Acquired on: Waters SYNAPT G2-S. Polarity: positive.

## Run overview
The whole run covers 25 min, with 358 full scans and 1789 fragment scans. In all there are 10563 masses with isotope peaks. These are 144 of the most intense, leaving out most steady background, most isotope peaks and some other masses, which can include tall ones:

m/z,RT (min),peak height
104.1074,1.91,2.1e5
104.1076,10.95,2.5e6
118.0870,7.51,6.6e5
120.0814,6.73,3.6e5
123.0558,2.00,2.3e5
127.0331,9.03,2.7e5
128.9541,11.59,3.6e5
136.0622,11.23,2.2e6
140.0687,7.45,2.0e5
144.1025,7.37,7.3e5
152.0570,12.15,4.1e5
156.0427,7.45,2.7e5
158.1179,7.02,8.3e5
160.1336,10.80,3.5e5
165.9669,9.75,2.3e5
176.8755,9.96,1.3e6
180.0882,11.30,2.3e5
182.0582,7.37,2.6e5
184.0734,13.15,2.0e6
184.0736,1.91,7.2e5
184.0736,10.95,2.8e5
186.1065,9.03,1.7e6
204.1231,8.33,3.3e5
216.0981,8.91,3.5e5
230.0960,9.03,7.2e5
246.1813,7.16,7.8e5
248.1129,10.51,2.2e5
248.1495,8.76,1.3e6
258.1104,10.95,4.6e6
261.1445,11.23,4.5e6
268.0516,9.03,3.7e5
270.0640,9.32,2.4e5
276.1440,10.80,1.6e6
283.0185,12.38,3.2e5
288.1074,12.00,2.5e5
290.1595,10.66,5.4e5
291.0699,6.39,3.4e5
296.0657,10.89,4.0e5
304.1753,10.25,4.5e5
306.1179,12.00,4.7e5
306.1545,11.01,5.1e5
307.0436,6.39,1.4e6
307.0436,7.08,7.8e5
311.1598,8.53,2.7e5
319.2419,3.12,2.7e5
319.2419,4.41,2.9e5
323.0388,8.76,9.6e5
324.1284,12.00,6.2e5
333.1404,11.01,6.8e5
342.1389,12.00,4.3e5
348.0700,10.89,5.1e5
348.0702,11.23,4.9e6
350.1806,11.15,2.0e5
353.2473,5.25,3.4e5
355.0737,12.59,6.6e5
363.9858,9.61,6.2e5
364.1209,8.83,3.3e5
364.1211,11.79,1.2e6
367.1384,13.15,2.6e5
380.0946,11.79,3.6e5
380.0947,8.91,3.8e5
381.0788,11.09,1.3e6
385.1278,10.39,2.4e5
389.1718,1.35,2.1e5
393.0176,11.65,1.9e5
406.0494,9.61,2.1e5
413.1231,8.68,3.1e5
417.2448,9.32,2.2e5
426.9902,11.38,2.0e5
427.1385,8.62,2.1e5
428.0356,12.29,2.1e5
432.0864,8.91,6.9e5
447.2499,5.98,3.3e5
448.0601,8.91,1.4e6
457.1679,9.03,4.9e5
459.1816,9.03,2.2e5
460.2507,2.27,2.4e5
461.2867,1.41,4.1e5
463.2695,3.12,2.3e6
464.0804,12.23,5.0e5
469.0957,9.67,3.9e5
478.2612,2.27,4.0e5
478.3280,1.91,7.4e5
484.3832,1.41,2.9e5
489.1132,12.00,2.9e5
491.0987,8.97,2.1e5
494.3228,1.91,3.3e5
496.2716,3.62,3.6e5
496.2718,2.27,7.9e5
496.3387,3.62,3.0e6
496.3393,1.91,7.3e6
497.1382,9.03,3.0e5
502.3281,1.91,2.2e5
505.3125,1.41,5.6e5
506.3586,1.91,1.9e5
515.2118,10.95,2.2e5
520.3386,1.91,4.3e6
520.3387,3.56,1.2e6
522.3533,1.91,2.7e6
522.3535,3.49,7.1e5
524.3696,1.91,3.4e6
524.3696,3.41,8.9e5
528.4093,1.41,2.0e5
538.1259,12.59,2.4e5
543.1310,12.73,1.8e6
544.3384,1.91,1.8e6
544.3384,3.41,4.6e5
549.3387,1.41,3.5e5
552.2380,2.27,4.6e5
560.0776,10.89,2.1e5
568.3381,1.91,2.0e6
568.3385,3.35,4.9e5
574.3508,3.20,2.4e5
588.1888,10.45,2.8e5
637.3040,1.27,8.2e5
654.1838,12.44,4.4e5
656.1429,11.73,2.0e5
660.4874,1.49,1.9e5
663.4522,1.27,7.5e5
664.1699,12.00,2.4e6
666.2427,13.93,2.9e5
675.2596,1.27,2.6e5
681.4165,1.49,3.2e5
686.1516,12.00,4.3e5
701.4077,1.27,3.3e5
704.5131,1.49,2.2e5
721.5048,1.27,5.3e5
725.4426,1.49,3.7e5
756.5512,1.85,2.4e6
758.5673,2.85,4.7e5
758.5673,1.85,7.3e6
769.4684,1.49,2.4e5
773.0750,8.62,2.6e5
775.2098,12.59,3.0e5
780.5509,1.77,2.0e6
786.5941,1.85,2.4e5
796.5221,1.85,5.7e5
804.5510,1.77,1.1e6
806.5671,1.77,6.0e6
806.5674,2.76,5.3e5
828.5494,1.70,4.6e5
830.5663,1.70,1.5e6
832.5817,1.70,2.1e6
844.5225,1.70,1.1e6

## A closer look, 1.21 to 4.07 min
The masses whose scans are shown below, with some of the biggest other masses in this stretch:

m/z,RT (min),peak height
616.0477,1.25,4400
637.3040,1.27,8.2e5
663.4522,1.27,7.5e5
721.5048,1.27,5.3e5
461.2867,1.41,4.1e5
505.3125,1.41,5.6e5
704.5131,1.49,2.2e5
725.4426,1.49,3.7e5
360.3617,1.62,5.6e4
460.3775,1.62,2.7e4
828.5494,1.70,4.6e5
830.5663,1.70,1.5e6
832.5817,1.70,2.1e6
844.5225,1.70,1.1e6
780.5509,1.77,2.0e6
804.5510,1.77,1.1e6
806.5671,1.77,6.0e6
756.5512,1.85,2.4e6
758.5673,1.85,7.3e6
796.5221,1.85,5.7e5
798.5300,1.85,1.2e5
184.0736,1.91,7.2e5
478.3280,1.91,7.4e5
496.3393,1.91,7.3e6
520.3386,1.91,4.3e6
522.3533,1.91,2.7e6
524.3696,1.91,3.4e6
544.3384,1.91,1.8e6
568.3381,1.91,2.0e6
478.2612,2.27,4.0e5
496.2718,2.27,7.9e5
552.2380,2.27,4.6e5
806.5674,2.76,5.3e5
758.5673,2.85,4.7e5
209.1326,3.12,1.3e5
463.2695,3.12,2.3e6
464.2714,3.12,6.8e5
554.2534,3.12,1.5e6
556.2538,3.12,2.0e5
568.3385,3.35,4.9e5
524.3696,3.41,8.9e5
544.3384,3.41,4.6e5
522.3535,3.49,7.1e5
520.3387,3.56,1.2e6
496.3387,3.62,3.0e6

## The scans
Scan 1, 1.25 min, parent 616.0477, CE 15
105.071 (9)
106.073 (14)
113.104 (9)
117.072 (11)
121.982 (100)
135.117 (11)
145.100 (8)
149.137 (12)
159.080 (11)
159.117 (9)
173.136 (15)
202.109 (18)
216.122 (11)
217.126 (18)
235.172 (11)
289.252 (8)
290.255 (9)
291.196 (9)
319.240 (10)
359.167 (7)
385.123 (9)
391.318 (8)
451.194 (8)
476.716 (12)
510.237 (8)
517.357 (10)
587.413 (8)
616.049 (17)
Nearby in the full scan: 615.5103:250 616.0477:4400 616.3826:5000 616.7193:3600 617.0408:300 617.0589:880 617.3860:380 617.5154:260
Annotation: By mass alone: 159.117 C12H15+, 135.117 C10H15+. The spectrum may be mixed.

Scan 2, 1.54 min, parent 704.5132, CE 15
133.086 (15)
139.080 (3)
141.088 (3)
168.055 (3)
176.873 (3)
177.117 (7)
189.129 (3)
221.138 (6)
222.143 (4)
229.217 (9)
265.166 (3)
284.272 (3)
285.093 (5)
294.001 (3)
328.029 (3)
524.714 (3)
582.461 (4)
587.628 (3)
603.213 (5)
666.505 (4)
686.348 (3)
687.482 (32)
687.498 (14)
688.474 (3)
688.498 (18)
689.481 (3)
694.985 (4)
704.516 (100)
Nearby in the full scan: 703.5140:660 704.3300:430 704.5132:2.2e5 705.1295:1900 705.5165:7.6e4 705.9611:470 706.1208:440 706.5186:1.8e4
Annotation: Ion formula C34H74NO13+; adduct and structure open. A better scan would help confirm this.

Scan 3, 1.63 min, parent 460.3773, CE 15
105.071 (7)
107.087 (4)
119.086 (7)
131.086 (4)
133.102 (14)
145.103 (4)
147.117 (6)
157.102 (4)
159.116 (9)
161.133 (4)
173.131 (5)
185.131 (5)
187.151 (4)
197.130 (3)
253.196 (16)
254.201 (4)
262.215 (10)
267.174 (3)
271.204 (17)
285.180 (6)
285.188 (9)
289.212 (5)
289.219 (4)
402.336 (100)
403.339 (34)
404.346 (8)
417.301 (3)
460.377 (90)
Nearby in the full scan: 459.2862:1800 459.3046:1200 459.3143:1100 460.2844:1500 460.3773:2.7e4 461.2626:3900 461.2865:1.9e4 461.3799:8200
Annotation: Best ion formula, uncertain: C29H50NO3+. Class: Steroids and steroid derivatives.
Peak formulas, by exact mass:
- 460.377 C29H50NO3+ precursor
- 402.336 C26H44NO2+ (C3H6O lost)
- 253.196 C19H25+
- 161.133 C12H17+
- 157.102 C12H13+
- 147.117 C11H15+
- 133.102 C10H13+
- 131.086 C10H11+
- 119.086 C9H11+
- 105.071 C8H9+

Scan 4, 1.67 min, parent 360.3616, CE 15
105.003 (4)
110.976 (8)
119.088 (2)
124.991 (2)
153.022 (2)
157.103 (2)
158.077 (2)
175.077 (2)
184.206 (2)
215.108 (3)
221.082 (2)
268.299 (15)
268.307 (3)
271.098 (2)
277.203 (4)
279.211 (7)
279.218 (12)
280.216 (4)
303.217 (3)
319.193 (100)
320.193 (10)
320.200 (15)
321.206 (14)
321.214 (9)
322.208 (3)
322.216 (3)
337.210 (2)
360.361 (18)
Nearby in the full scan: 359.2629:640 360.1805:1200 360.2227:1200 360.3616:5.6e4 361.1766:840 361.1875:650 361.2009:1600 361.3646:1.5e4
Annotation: Best ion formula, uncertain: C25H46N+. Some main peaks are unassigned, so the spectrum may be mixed.

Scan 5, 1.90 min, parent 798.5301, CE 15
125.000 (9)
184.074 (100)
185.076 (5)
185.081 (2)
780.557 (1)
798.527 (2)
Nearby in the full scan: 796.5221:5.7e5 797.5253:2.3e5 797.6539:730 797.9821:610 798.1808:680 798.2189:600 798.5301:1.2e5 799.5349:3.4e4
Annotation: Best ion formula, uncertain: C43H77NO10P+. Class: Glycerophospholipids.
Peak formulas, by exact mass:
- 798.527 C43H77NO10P+ precursor
- 184.074 C5H15NO4P+
- 125.000 C2H6O4P+

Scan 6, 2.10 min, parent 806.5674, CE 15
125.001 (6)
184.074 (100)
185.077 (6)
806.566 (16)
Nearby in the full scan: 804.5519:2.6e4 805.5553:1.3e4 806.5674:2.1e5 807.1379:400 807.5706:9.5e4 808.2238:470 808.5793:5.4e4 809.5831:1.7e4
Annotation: C46H81NO8P+; most likely C46H80NO8P as [M+H]+. No structure assigned.
Peak formulas, by exact mass:
- 806.566 C46H81NO8P+ precursor
- 184.074 C5H15NO4P+
- 125.001 C2H6O4P+

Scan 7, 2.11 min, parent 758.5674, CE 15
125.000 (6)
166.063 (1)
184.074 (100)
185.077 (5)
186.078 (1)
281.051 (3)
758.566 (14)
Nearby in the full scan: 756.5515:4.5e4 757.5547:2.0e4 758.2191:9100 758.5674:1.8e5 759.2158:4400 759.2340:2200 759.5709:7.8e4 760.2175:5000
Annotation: Lipid: PC 34:2 (C42H80NO8P, [M+H]+).
Peak formulas, by exact mass:
- 758.566 C42H81NO8P+ precursor
- 184.074 C5H15NO4P+
- 125.000 C2H6O4P+

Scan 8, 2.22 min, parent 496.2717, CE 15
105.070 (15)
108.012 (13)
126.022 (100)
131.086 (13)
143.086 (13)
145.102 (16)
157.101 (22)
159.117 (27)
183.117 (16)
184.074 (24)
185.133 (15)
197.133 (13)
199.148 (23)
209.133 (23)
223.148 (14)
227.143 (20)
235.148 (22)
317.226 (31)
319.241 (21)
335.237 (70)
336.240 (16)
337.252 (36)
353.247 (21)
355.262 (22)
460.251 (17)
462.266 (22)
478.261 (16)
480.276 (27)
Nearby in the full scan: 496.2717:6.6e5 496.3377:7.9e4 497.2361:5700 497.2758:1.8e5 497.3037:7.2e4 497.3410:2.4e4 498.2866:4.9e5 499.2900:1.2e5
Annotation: Likely CC(CCC(=O)NCCS(=O)(=O)O)C1CCC2C3C(O)CC4CC(=O)CCC4(C)C3CC(O)C12C or a close isomer (C26H43NO7S, [M+H-H2O]+).
Peak formulas, by exact mass:
- 353.247 C24H33O2+
- 337.252 C24H33O+
- 335.237 C24H31O+
- 317.226 C24H29+
- 235.148 C18H19+
- 227.143 C16H19O+
- 223.148 C17H19+
- 209.133 C16H17+
- 199.148 C15H19+
- 197.133 C15H17+
- 185.133 C14H17+
- 183.117 C14H15+
- 159.117 C12H15+
- 157.101 C12H13+
- 145.102 C11H13+
- 143.086 C11H11+
- 131.086 C10H11+
- 126.022 C2H8NO3S+
- 108.012 C2H6NO2S+
- 105.070 C8H9+
Possible structures (probability):
- CC(CCC(=O)NCCS(=O)(=O)O)C1CCC2C3C(O)CC4CC(=O)CCC4(C)C3CC(O)C12C as [M+H-H2O]+, p=0.19
- CC(CCC(=O)NCCS(=O)(=O)O)C1CCC2C3CCC4CC(=O)CCC4(C)C3=CC(O)C12C as [M+H]+ (in silico), p=0.11
- other, p=0.70

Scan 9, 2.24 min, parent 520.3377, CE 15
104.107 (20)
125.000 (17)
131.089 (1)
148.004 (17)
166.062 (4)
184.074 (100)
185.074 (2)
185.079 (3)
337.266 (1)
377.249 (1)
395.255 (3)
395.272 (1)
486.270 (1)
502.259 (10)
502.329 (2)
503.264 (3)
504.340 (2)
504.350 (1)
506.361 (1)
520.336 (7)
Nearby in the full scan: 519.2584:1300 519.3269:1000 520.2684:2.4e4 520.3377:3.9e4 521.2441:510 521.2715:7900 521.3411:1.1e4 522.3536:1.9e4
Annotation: lysophosphatidylcholine; LPC 18:2; C26H50NO7P; [M+H]+. The chain is known only by its carbons and double bonds.
Peak formulas, by exact mass:
- 520.336 C26H51NO7P+ precursor
- 184.074 C5H15NO4P+
- 125.000 C2H6O4P+
- 104.107 C5H14NO+

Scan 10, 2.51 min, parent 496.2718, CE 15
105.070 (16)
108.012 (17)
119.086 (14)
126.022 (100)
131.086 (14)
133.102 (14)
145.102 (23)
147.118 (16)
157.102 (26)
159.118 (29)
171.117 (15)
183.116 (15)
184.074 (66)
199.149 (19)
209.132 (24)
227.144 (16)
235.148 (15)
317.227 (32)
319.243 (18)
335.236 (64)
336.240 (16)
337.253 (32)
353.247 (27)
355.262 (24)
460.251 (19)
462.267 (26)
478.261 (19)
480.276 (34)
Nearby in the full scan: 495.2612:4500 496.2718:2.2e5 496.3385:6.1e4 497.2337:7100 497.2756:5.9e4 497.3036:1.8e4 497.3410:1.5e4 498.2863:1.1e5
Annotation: Formula only (level 4): ion C26H42NO6S+; adduct uncertain.
Peak formulas, by exact mass:
- 460.251 C26H38NO4S+ (2 H2O lost)
- 353.247 C24H33O2+
- 337.253 C24H33O+
- 335.236 C24H31O+
- 319.243 C24H31+
- 317.227 C24H29+
- 235.148 C18H19+
- 227.144 C16H19O+
- 209.132 C16H17+
- 199.149 C15H19+
- 171.117 C13H15+
- 159.118 C12H15+
- 157.102 C12H13+
- 147.118 C11H15+
- 145.102 C11H13+
- 133.102 C10H13+
- 131.086 C10H11+
- 126.022 C2H8NO3S+
- 119.086 C9H11+
- 108.012 C2H6NO2S+
- 105.070 C8H9+

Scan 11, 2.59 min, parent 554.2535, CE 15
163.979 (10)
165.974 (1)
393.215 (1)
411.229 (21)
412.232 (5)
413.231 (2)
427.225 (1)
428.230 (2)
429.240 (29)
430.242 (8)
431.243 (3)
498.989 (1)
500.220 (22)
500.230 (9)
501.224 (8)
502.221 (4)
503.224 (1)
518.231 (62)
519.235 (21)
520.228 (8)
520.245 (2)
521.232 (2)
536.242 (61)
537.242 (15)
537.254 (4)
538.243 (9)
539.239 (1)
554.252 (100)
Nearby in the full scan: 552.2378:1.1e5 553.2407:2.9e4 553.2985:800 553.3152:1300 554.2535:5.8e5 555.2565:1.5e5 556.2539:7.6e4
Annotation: Formula C27H32FN7O5 ([M+H]+), rings plus double bonds: 15. No structure assigned.
Peak formulas, by exact mass:
- 554.252 C27H33FN7O5+ precursor
- 536.242 C27H31FN7O4+ (H2O lost)
- 518.231 C27H29FN7O3+ (2 H2O lost)
- 500.230 C25H31FN5O5+ (C2H2N2 lost)

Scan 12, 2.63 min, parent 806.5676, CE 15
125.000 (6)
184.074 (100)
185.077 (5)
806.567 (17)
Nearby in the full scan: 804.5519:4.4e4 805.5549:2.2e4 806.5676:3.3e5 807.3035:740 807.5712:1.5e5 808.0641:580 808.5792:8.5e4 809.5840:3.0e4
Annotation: C46H81NO8P+; most likely C46H80NO8P as [M+H]+. No structure assigned.
Peak formulas, by exact mass:
- 806.567 C46H81NO8P+ precursor
- 184.074 C5H15NO4P+
- 125.000 C2H6O4P+

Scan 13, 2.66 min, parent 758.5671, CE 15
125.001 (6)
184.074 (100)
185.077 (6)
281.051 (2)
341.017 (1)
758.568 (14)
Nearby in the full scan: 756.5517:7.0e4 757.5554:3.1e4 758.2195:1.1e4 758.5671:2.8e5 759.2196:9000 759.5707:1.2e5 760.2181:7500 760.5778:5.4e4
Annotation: Level 3: PC 34:2 | C42H80NO8P | [M+H]+.
Peak formulas, by exact mass:
- 758.568 C42H81NO8P+ precursor
- 184.074 C5H15NO4P+
- 125.001 C2H6O4P+

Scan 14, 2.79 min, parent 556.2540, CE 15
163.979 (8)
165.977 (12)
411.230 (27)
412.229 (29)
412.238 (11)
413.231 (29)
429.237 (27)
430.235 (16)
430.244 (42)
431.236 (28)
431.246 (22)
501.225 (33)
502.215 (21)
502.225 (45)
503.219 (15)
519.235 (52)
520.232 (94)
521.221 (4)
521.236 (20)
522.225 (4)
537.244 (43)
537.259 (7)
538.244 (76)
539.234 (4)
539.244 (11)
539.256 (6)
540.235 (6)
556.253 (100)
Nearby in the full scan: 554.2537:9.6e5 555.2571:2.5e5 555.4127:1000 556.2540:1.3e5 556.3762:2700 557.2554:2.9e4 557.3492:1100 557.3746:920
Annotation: Ion C30H37F2N3O3P+; neutral C30H36F2N3O3P, RDBE 14; structure open.
Peak formulas, by exact mass:
- 556.253 C30H37F2N3O3P+ precursor
- 431.246 C24H36N2O3P+
- 430.235 C29H30F2N+

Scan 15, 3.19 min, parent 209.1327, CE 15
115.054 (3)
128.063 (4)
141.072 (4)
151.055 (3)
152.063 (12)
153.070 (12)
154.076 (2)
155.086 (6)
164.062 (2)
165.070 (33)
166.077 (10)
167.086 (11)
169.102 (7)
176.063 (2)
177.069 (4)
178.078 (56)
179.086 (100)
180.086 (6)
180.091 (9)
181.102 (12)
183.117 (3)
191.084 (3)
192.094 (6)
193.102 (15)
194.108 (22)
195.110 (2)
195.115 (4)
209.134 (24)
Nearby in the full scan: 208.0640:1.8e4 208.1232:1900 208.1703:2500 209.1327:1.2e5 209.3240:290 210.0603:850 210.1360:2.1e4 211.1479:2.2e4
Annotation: Best ion formula, uncertain: C16H17+. This ion alone may not settle the call.
Peak formulas, by exact mass:
- 209.134 C16H17+ precursor
- 193.102 C15H13+ (CH4 lost)
- 181.102 C14H13+ (C2H4 lost)
- 179.086 C14H11+ (C2H6 lost)
- 169.102 C13H13+ (C3H4 lost)
- 167.086 C13H11+ (C3H6 lost)
- 165.070 C13H9+ (C3H8 lost)
- 155.086 C12H11+ (C4H6 lost)
- 153.070 C12H9+ (C4H8 lost)
- 152.063 C12H8+•

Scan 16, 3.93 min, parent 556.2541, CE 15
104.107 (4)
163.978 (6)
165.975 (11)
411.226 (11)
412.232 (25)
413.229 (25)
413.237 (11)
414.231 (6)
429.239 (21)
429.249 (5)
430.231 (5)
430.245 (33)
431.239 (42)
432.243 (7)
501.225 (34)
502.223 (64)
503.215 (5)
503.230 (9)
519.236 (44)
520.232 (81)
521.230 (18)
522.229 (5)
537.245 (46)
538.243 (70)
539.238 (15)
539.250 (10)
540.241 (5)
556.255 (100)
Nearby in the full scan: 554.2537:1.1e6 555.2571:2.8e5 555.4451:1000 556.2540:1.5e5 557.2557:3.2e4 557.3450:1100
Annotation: Candidate ion formulas, none certain: C30H37F2N3O3P+ 0.10.

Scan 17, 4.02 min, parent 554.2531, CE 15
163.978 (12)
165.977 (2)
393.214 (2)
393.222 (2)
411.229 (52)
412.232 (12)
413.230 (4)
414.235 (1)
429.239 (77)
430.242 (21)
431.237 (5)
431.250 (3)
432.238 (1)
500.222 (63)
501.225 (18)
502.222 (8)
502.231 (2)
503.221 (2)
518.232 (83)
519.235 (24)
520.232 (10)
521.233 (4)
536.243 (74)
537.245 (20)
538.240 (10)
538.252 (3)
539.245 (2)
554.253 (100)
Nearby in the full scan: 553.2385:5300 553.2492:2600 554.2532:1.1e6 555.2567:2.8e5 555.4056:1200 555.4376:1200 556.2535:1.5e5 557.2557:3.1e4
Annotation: Best ion formula, uncertain: C26H45KNO7S+. This ion alone may not settle the call.

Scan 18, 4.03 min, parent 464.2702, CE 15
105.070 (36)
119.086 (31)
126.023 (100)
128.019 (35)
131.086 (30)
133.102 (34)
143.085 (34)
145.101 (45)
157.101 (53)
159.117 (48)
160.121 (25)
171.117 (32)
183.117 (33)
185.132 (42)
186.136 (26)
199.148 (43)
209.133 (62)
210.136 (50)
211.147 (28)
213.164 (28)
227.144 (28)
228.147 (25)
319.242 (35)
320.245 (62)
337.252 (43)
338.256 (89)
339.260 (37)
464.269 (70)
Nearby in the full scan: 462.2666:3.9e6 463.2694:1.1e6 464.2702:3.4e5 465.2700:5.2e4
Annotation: By mass alone: 171.117 C13H15+, 159.117 C12H15+, 157.101 C12H13+, 145.101 C11H13+, 143.085 C11H11+, 133.102 C10H13+, 131.086 C10H11+, 119.086 C9H11+, 105.070 C8H9+.

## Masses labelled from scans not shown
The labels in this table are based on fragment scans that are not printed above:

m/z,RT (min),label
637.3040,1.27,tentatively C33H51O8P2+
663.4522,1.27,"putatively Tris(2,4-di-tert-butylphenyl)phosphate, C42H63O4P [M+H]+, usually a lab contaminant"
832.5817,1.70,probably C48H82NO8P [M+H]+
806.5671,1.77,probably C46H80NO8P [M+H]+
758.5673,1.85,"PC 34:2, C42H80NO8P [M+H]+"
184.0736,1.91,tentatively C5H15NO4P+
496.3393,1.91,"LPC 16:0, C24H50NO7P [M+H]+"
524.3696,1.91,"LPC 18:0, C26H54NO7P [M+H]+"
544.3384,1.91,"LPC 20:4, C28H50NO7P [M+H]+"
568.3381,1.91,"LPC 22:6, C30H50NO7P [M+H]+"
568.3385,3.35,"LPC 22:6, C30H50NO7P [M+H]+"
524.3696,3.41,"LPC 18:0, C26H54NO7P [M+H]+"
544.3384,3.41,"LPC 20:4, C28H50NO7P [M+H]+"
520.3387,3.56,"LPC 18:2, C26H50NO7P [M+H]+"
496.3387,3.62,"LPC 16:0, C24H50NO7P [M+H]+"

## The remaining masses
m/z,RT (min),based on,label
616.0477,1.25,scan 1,unknown
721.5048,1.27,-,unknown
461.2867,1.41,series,"likely a PEG-type polymer or detergent, one of a series 44.026 Da apart in neutral mass"
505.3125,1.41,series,"likely a PEG-type polymer or detergent, one of a series 44.026 Da apart in neutral mass"
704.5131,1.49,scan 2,"probably C34H74NO13+, in a PEG-type series, so probably a contaminant"
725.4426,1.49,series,"likely a PEG-type polymer or detergent, one of a series 44.026 Da apart in neutral mass"
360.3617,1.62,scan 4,tentatively C25H46N+ (the spectrum may be mixed)
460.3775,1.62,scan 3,tentatively C29H50NO3+
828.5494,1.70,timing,probably [M+Na]+ of the molecule that gives 806.5671 (C46H80NO8P)
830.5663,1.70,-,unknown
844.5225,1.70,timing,probably [M+K]+ of the molecule that gives 806.5671 (C46H80NO8P)
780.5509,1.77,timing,probably [M+Na]+ of the molecule that gives 758.5673 (PC 34:2)
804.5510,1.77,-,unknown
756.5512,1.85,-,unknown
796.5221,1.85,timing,probably [M+K]+ of the molecule that gives 758.5673 (PC 34:2)
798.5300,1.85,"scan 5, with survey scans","probably an isotope peak of 796.5221, and not the ion that its scan alone suggests"
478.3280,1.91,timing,probably [M+H-H2O]+ of the molecule that gives 496.3393 (LPC 16:0)
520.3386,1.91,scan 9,"LPC 18:2, C26H50NO7P [M+H]+"
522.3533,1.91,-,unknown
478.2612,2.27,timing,probably [M+H-2H2O]+ of the molecule that gives 496.2718 (C26H43NO7S)
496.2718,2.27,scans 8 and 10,"likely CC(CCC(=O)NCCS(=O)(=O)O)C1CCC2C3C(O)CC4CC(=O)CCC4(C)C3CC(O)C12C or an isomer, C26H43NO7S [M+H-H2O]+"
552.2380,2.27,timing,probably [M+K]+ of the molecule that gives 496.2718 (C26H43NO7S)
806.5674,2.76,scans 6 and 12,probably C46H80NO8P [M+H]+
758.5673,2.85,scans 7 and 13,"PC 34:2, C42H80NO8P [M+H]+"
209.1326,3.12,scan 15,tentatively C16H17+
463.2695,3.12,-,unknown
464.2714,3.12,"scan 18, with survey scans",probably an isotope peak of 463.2695
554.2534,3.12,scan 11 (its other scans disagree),probably C27H32FN7O5 [M+H]+
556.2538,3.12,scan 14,C30H37F2N3O3P+
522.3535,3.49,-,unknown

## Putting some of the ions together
- At 1.77 min, 3 masses probably come from one molecule, C46H80NO8P: 806.5671 [M+H]+, 828.5494 [M+Na]+ and 844.5225 [M+K]+.
- At 1.85 min, 3 masses probably come from one molecule, PC 34:2 (C42H80NO8P): 758.5673 [M+H]+, 780.5509 [M+Na]+ and 796.5221 [M+K]+.
- At 1.91 min, 2 masses probably come from one molecule, LPC 16:0 (C24H50NO7P): 496.3393 [M+H]+ and 478.3280 [M+H-H2O]+.
- At 2.27 min, 3 masses probably come from one molecule, likely CC(CCC(=O)NCCS(=O)(=O)O)C1CCC2C3C(O)CC4CC(=O)CCC4(C)C3CC(O)C12C or an isomer (C26H43NO7S): 496.2718 [M+H-H2O]+, 552.2380 [M+K]+ and 478.2612 [M+H-2H2O]+.